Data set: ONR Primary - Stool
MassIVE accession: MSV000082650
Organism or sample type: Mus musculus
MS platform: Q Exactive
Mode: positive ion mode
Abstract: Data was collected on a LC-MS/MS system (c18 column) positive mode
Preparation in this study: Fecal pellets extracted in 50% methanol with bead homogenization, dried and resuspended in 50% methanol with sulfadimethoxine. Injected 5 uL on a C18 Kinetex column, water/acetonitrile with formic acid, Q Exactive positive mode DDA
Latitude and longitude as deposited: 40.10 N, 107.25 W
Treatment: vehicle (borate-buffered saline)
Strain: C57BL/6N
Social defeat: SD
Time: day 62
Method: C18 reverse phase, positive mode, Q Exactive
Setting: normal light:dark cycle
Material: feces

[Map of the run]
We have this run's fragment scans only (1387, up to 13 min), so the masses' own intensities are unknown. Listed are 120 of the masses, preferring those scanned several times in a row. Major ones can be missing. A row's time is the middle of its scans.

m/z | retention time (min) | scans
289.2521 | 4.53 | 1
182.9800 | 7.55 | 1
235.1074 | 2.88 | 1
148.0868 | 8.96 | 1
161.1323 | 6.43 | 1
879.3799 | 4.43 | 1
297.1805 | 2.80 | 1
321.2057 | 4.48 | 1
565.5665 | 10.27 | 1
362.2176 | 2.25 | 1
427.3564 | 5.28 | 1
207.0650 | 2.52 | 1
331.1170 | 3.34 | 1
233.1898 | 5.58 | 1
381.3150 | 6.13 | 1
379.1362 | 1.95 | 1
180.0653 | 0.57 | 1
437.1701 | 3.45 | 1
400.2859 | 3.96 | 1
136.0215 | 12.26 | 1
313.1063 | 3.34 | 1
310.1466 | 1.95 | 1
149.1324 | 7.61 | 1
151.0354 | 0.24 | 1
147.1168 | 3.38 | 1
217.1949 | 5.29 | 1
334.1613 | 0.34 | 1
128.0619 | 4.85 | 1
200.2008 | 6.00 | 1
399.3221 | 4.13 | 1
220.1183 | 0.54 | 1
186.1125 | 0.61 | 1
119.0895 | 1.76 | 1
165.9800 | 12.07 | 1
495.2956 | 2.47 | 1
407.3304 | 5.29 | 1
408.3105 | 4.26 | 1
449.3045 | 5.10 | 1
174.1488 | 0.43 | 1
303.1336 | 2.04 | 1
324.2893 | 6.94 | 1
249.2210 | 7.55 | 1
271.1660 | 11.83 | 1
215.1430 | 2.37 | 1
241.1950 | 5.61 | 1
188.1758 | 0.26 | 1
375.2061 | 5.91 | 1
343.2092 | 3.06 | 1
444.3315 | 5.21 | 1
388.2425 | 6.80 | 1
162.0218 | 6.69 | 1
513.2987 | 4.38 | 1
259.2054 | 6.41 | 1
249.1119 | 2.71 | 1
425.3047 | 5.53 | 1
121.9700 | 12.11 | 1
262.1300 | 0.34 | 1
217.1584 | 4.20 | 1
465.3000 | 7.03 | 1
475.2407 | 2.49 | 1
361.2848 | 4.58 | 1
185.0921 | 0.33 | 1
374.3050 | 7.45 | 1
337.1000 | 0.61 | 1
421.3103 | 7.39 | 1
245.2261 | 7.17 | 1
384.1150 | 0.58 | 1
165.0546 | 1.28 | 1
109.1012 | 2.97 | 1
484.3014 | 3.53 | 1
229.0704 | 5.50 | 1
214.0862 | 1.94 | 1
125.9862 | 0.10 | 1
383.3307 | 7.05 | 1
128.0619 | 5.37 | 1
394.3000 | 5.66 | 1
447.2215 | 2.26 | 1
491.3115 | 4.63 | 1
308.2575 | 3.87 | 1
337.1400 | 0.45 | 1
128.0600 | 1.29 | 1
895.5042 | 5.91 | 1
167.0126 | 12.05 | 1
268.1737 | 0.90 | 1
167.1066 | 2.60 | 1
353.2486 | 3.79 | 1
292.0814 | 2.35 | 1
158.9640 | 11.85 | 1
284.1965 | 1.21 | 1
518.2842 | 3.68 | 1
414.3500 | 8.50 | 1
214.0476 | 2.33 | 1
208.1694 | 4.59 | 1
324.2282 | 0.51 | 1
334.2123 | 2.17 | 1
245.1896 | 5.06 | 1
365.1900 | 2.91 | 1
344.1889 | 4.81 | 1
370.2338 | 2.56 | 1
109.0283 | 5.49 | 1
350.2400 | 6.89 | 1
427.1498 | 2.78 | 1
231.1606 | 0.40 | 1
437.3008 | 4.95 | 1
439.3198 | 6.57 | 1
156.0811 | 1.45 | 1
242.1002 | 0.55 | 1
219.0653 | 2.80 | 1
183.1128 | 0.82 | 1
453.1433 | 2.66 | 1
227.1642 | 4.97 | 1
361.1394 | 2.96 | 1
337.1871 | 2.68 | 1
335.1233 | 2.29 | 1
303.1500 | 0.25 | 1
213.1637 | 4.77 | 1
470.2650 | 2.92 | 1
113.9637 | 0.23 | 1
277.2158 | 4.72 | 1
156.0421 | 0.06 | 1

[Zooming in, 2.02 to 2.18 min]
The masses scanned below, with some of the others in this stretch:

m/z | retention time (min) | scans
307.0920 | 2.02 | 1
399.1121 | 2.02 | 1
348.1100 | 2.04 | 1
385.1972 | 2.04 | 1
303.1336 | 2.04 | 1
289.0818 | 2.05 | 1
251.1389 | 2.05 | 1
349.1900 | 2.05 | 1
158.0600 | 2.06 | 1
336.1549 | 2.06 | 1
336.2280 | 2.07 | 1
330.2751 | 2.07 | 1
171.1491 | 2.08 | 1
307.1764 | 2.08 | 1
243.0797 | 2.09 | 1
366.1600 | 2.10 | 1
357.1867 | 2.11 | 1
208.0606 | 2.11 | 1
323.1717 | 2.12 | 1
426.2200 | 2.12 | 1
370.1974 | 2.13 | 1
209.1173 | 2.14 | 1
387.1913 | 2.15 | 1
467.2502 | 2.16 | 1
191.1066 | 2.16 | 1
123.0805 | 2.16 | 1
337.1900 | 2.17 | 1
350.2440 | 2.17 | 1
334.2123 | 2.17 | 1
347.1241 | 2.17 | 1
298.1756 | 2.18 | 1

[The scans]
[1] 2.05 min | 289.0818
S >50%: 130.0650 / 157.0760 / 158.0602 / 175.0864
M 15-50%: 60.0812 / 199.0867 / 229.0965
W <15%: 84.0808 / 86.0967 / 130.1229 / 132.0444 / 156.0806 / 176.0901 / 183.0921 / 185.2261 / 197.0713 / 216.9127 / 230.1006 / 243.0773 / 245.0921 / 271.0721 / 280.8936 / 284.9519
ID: Composition C14H13N2O5+; not identified further. Estimated probability 0.96.
Peak formulas, by exact mass:
- 130.0650 = C9H8N+ loss of C5H5NO5
- 132.0444 = C8H6NO+ loss of C6H7NO4
- 156.0806 = C11H10N+ loss of C3H3NO5
- 157.0760 = C10H9N2+ loss of C4H4O5
- 158.0602 = C10H8NO+ loss of C4H5NO4
- 175.0864 = C10H11N2O+ loss of C4H2O4
- 183.0921 = C12H11N2+ loss of C2H2O5
- 197.0713 = C12H9N2O+ loss of C2H4O4
- 199.0867 = C12H11N2O+ loss of C2H2O4
- 243.0773 = C13H11N2O3+ loss of CH2O2
- 245.0921 = C13H13N2O3+ loss of CO2
- 271.0721 = C14H11N2O4+ loss of H2O

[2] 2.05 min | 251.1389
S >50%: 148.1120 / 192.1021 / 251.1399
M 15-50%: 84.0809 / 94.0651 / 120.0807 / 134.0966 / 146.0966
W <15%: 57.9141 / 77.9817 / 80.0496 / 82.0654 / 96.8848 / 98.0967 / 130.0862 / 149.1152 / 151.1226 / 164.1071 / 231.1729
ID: Composition C13H19N2O3+; not identified further. Estimated probability 0.96.
Peak formulas, by exact mass:
- 82.0654 = C5H8N+ loss of C8H11NO3
- 84.0809 = C5H10N+ loss of C8H9NO3
- 94.0651 = C6H8N+ loss of C7H11NO3
- 98.0967 = C6H12N+ loss of C7H7NO3
- 120.0807 = C8H10N+ loss of C5H9NO3
- 130.0862 = C6H12NO2+ loss of C7H7NO
- 134.0966 = C9H12N+ loss of C4H7NO3
- 146.0966 = C10H12N+ loss of C3H7NO3
- 148.1120 = C10H14N+ loss of C3H5NO3
- 151.1226 = C9H15N2+ loss of C4H4O3
- 164.1071 = C10H14NO+ loss of C3H5NO2
- 192.1021 = C11H14NO2+ loss of C2H5NO
- 251.1399 = C13H19N2O3+ (precursor)

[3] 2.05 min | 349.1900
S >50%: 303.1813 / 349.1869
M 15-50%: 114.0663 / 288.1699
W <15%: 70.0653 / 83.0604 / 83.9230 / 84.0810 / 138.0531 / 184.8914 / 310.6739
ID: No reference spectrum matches. No formula scored well. Small ions: 114.0663 C4H8N3O+, 84.0810 C5H10N+, 83.0604 C4H7N2+, 70.0653 C4H8N+.

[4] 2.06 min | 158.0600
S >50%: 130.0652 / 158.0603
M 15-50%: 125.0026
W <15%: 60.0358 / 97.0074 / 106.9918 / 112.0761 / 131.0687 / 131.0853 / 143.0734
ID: [M+H-H2O]+ of C10H9NO2, probably Indole-3-acetic acid, O=C(O)Cc1c[nH]c2ccccc12. Estimated probability 0.79. Likely class: Indoles and derivatives.
Peak formulas, by exact mass:
- 130.0652 = C9H8N+ indolylmethyl (quinolinium)
- 158.0603 = C10H8NO+ (precursor)
Ranked candidates for C10H9NO2 [M+H-H2O]+:
- Indole-3-acetic acid, O=C(O)Cc1c[nH]c2ccccc12: 0.79
- not listed: 0.21

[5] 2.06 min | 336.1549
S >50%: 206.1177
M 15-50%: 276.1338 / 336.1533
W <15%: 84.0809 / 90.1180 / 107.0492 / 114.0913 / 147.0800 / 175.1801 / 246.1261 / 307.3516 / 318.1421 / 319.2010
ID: Ion C16H22N3O5+; neutral C16H21N3O5, RDBE 8; structure open.
Peak formulas, by exact mass:
- 84.0809 = C5H10N+
- 107.0492 = C7H7O+
- 114.0913 = C6H12NO+
- 147.0800 = C10H11O+ loss of C6H11N3O4
- 206.1177 = C12H16NO2+ loss of C4H6N2O3
- 276.1338 = C14H18N3O3+ loss of C2H4O2
- 336.1533 = C16H22N3O5+ (precursor)

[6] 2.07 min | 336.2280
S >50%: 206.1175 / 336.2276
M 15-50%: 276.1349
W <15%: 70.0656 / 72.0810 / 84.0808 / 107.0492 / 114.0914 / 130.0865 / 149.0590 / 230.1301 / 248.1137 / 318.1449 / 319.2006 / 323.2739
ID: Tentative composition C18H30N3O3+. Estimated probability 0.57.
Peak formulas, by exact mass:
- 70.0656 = C4H8N+
- 72.0810 = C4H10N+
- 84.0808 = C5H10N+
- 107.0492 = C7H7O+
- 114.0914 = C6H12NO+
- 130.0865 = C6H12NO2+
- 149.0590 = C9H9O2+ loss of C9H21N3O
- 206.1175 = C12H16NO2+ loss of C6H14N2O
- 319.2006 = C18H27N2O3+ loss of NH3
- 336.2276 = C18H30N3O3+ (precursor)
Ranked candidates for C18H29N3O3 [M+H]+:
- CC(=O)NCCCCNCCCNC(=O)CCc1ccc(O)cc1 (in silico): 0.17
- not listed: 0.83

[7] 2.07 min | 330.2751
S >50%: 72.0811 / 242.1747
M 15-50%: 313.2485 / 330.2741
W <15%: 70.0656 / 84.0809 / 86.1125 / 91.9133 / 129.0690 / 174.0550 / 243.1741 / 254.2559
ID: Ion C17H36N3O3+, likely [M+H]+ of C17H35N3O3; structure open. Estimated probability 0.93.
Peak formulas, by exact mass:
- 70.0656 = C4H8N+
- 72.0811 = C4H10N+
- 84.0809 = C5H10N+
- 129.0690 = C10H9+
- 242.1747 = C13H24NO3+ loss of C4H12N2
- 313.2485 = C17H33N2O3+ loss of NH3
- 330.2741 = C17H36N3O3+ (precursor)
Ranked candidates for C17H35N3O3 [M+H]+:
- NCCCCNCCCNC(=O)CCCCCCCCC(=O)O (in silico): 0.14
- NCCCNCCCCNC(=O)CCCCCCCCC(=O)O (in silico): 0.07
- not listed: 0.79

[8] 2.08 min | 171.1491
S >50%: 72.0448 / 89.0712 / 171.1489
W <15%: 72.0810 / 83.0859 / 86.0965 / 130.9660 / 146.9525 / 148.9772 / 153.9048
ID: Ion C9H19N2O+, likely [M+H]+ of C9H18N2O; structure open. Estimated probability 0.88.
Peak formulas, by exact mass:
- 72.0448 = C3H6NO+ loss of C6H13N
- 72.0810 = C4H10N+ loss of C5H9NO
- 83.0859 = C6H11+ loss of C3H8N2O
- 86.0965 = C5H12N+ loss of C4H7NO
- 89.0712 = C3H9N2O+ loss of C6H10
- 171.1489 = C9H19N2O+ (precursor)
Ranked candidates for C9H18N2O [M+H]+:
- 3-Cyclohexyl-1,1-dimethylurea, CN(C)C(=O)NC1CCCCC1: 0.27
- not listed: 0.73

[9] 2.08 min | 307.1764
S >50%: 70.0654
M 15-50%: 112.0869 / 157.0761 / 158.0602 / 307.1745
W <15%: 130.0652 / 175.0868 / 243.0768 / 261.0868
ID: Tentative composition C15H23N4O3+. This scan alone may not settle the call. Estimated probability 0.70.
Peak formulas, by exact mass:
- 70.0654 = C4H8N+
- 112.0869 = C5H10N3+ loss of C10H13NO3
- 130.0652 = C9H8N+ loss of C6H15N3O3
- 157.0761 = C10H9N2+ loss of C5H14N2O3
- 158.0602 = C10H8NO+ loss of C5H15N3O2
- 175.0868 = C10H11N2O+ loss of C5H12N2O2
- 307.1745 = C15H23N4O3+ (precursor)

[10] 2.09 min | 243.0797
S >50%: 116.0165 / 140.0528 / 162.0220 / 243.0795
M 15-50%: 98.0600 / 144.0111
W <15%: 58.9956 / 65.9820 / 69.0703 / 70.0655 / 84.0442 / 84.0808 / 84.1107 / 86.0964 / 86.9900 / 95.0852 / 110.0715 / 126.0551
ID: Tentative composition C10H15N2O3S+. Another ion of the same compound would help confirm this. Estimated probability 0.81.
Peak formulas, by exact mass:
- 58.9956 = C2H3S+ loss of C8H12N2O3
- 69.0703 = C5H9+ loss of C5H6N2O3S
- 70.0655 = C4H8N+ loss of C6H7NO3S
- 84.0442 = C4H6NO+ loss of C6H9NO2S
- 84.0808 = C5H10N+ loss of C5H5NO3S
- 86.0964 = C5H12N+ loss of C5H3NO3S
- 86.9900 = C3H3OS+ loss of C7H12N2O2
- 95.0852 = C7H11+ loss of C3H4N2O3S
- 98.0600 = C5H8NO+ loss of C5H7NO2S
- 116.0165 = C4H6NOS+ loss of C6H9NO2
- 126.0551 = C6H8NO2+ loss of C4H7NOS
- 140.0528 = C7H10NS+ loss of C3H5NO3
- 144.0111 = C5H6NO2S+ loss of C5H9NO
- 162.0220 = C5H8NO3S+ loss of C5H7N
- 243.0795 = C10H15N2O3S+ (precursor)

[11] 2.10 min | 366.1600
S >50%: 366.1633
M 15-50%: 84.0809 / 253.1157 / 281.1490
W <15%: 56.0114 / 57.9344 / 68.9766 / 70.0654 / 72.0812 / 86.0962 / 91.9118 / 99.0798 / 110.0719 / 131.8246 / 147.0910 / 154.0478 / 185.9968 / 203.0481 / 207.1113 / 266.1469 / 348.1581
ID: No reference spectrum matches. No formula scored well. Small ions: 86.0962 C5H12N+, 84.0809 C5H10N+, 72.0812 C4H10N+, 70.0654 C4H8N+. Possible markers: 86.0962 (leucine or isoleucine immonium), 84.0809 (lysine or pipecolate immonium), 70.0654 (proline immonium).

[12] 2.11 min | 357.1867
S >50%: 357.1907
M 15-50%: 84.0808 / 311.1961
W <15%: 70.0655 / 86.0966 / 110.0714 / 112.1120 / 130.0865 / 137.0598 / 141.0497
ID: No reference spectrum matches. No formula scored well. Small ions: 137.0598 C8H9O2+, 130.0865 C6H12NO2+, 112.1120 C7H14N+, 110.0714 C5H8N3+, 86.0966 C5H12N+, 84.0808 C5H10N+, 70.0655 C4H8N+. Possible markers: 110.0714 (histidine immonium), 86.0966 (leucine or isoleucine immonium), 84.0808 (lysine or pipecolate immonium).

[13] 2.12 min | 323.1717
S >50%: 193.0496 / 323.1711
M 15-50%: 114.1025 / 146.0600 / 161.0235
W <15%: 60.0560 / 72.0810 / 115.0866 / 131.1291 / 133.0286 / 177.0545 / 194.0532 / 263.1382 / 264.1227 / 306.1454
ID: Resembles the [M+H]+ spectrum of Feruloyl agmatine (COc1cc(C=CC(=O)NCCCCN=C(N)N)ccc1O, m/z 307.1765); the precursor differs by +O. (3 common, 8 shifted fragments) That gives C15H22N4O4 ([M+H]+). The link is tentative.
Peak formulas, by exact mass:
- 114.1025 = C5H12N3+
- 115.0866 = C5H11N2O+
- 131.1291 = C5H15N4+ loss of C10H8O4
- 133.0286 = C8H5O2+ loss of C7H18N4O2
- 161.0235 = C9H5O3+ loss of C6H18N4O
- 177.0545 = C10H9O3+ loss of C5H14N4O
- 193.0496 = C10H9O4+ loss of C5H14N4
- 263.1382 = C14H19N2O3+ loss of CH4N2O
- 264.1227 = C14H18NO4+ loss of CH5N3
- 306.1454 = C15H20N3O4+ loss of NH3
- 323.1711 = C15H23N4O4+ (precursor)

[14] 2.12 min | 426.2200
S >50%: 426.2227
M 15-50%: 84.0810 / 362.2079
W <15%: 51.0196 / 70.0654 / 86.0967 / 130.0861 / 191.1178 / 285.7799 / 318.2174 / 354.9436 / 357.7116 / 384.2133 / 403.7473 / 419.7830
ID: Tentative composition C24H32N3O2S+.

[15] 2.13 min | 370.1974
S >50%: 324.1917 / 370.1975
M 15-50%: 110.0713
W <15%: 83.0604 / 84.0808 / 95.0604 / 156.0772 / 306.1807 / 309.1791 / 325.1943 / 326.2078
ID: Ion C17H28N3O6+, likely [M+H]+ of C17H27N3O6; structure open. Estimated probability 0.88. Likely class: Carboxylic acids and derivatives.
Peak formulas, by exact mass:
- 83.0604 = C4H7N2+
- 84.0808 = C5H10N+
- 95.0604 = C5H7N2+
- 110.0713 = C5H8N3+
- 156.0772 = C6H10N3O2+
- 306.1807 = C16H24N3O3+ loss of CH2O2 + H2O
- 324.1917 = C16H26N3O4+ loss of CH2O2
- 326.2078 = C16H28N3O4+ loss of CO2
- 370.1975 = C17H28N3O6+ (precursor)
Ranked candidates for C17H27N3O6 [M+H]+:
- O=C(O)CCCCCCCCC(O)C(=O)NC(Cc1cnc[nH]1)C(=O)O (in silico): 0.09
- O=C(O)CCCCCCCC(O)CC(=O)NC(Cc1cnc[nH]1)C(=O)O (in silico): 0.05
- not listed: 0.86

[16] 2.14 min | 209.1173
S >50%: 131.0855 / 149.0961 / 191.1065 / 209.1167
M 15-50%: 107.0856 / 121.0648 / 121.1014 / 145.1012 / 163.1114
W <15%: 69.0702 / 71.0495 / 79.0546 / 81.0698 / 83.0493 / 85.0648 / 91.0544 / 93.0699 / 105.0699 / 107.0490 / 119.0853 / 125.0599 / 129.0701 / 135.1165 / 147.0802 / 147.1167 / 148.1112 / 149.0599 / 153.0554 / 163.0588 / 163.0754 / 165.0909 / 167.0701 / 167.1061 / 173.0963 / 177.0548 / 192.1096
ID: Tentatively 12-hydroxyjasmonic acid, O=C(O)CC1CCC(=O)C1CC=CCCO or a related isomer (C12H18O4, [M+H-H2O]+). Estimated probability 0.64.
Peak formulas, by exact mass:
- 69.0702 = C5H9+ loss of C7H8O3
- 71.0495 = C4H7O+ loss of C8H10O2
- 79.0546 = C6H7+ loss of C6H10O3
- 81.0698 = C6H9+ loss of C6H8O3
- 83.0493 = C5H7O+ loss of C7H10O2
- 93.0699 = C7H9+ loss of C5H8O3
- 105.0699 = C8H9+ loss of C4H8O3
- 107.0490 = C7H7O+ loss of C5H10O2
- 107.0856 = C8H11+ loss of C4H6O3
- 119.0853 = C9H11+ loss of C3H6O3
- 121.0648 = C8H9O+ loss of C4H8O2
- 121.1014 = C9H13+ loss of C3H4O3
- 125.0599 = C7H9O2+ loss of C5H8O
- 131.0855 = C10H11+ loss of C2H6O3
- 135.1165 = C10H15+ loss of C2H2O3
- 145.1012 = C11H13+ loss of CH2O2 + H2O
- 147.0802 = C10H11O+ loss of C2H6O2
- 147.1167 = C11H15+ loss of CH2O3
- 149.0599 = C9H9O2+ loss of C3H8O
- 149.0961 = C10H13O+ loss of C2H4O2
- 163.0754 = C10H11O2+ loss of C2H6O
- 163.1114 = C11H15O+ loss of CH2O2
- 165.0909 = C10H13O2+ loss of C2H4O
- 167.0701 = C9H11O3+ loss of C3H6
- 167.1061 = C10H15O2+ loss of C2H2O
- 173.0963 = C12H13O+ loss of 2 H2O
- 191.1065 = C12H15O2+ loss of H2O
- 209.1167 = C12H17O3+ (precursor)
Ranked candidates for C12H18O4 [M+H-H2O]+:
- 12-hydroxyjasmonic acid, O=C(O)CC1CCC(=O)C1CC=CCCO: 0.23
- 4'-hydroxyjasmonic acid, CC(O)C=CCC1C(=O)CCC1CC(=O)O: 0.06
- not listed: 0.71

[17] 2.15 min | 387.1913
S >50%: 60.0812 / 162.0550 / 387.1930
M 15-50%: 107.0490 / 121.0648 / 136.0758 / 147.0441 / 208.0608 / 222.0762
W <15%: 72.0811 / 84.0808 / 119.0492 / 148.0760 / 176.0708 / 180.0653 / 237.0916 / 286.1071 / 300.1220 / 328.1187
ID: Ion C21H27N2O5+, likely [M]+ of C21H27N2O5; structure open. Estimated probability 0.92. Likely class: Carboxylic acids and derivatives.
Peak formulas, by exact mass:
- 60.0812 = C3H10N+
- 72.0811 = C4H10N+
- 84.0808 = C5H10N+
- 107.0490 = C7H7O+
- 121.0648 = C8H9O+
- 136.0758 = C8H10NO+
- 147.0441 = C9H7O2+
- 148.0760 = C9H10NO+
- 162.0550 = C9H8NO2+
- 176.0708 = C10H10NO2+
- 208.0608 = C10H10NO4+ loss of C11H17NO
- 222.0762 = C11H12NO4+ loss of C10H15NO
- 286.1071 = C16H16NO4+ loss of C5H11NO
- 300.1220 = C17H18NO4+ loss of C4H9NO
- 328.1187 = C18H18NO5+ loss of C3H9N
- 387.1930 = C21H27N2O5+ (precursor)
Ranked candidates for C21H27N2O5 [M]+:
- C[N+](C)(C)C(Cc1ccc(O)cc1)C(=O)NC(Cc1ccc(O)cc1)C(=O)O (in silico): 0.22
- not listed: 0.78

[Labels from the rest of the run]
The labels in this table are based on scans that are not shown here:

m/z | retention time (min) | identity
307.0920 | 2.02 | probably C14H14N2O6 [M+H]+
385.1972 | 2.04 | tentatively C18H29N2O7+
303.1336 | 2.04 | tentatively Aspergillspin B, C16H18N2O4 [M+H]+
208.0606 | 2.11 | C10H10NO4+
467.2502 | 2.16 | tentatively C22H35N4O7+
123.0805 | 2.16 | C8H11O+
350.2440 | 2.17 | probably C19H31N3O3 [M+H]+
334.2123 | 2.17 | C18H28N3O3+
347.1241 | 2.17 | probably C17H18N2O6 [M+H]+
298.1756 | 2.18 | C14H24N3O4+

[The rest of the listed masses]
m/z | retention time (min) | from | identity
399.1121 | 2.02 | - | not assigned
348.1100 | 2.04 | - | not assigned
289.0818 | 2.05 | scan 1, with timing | probably [M+H-H2O]+ of the molecule that gives 307.0920 (C14H14N2O6)
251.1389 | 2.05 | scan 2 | C13H19N2O3+
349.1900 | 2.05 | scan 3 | not assigned
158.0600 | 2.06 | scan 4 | likely Indole-3-acetic acid, C10H9NO2 [M+H-H2O]+
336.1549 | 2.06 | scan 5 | C16H22N3O5+
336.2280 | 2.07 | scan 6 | tentatively C18H30N3O3+
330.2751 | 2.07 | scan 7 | probably C17H35N3O3 [M+H]+
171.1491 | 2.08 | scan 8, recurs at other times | probably C9H18N2O [M+H]+ (perhaps background, or a peak's tail)
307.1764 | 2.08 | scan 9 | tentatively C15H23N4O3+
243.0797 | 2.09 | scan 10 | tentatively C10H15N2O3S+
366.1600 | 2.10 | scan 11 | not assigned
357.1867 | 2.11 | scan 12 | not assigned
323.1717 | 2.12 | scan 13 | probably C15H22N4O4 [M+H]+
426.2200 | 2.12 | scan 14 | tentatively C24H32N3O2S+
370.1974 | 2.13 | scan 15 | probably C17H27N3O6 [M+H]+
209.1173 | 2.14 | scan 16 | tentatively 12-hydroxyjasmonic acid or an isomer, C12H18O4 [M+H-H2O]+
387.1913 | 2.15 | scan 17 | probably C21H27N2O5 [M]+
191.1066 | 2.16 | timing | probably [M+H-2H2O]+ of the molecule that gives 209.1173 (tentatively 12-hydroxyjasmonic acid or an isomer)
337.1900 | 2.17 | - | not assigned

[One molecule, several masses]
- At 2.02 min, 2 masses probably come from one molecule, C14H14N2O6: 307.0920 [M+H]+ and 289.0818 [M+H-H2O]+.
- At 2.14 min, 2 masses probably come from one molecule, tentatively 12-hydroxyjasmonic acid or an isomer (C12H18O4): 209.1173 [M+H-H2O]+ and 191.1066 [M+H-2H2O]+.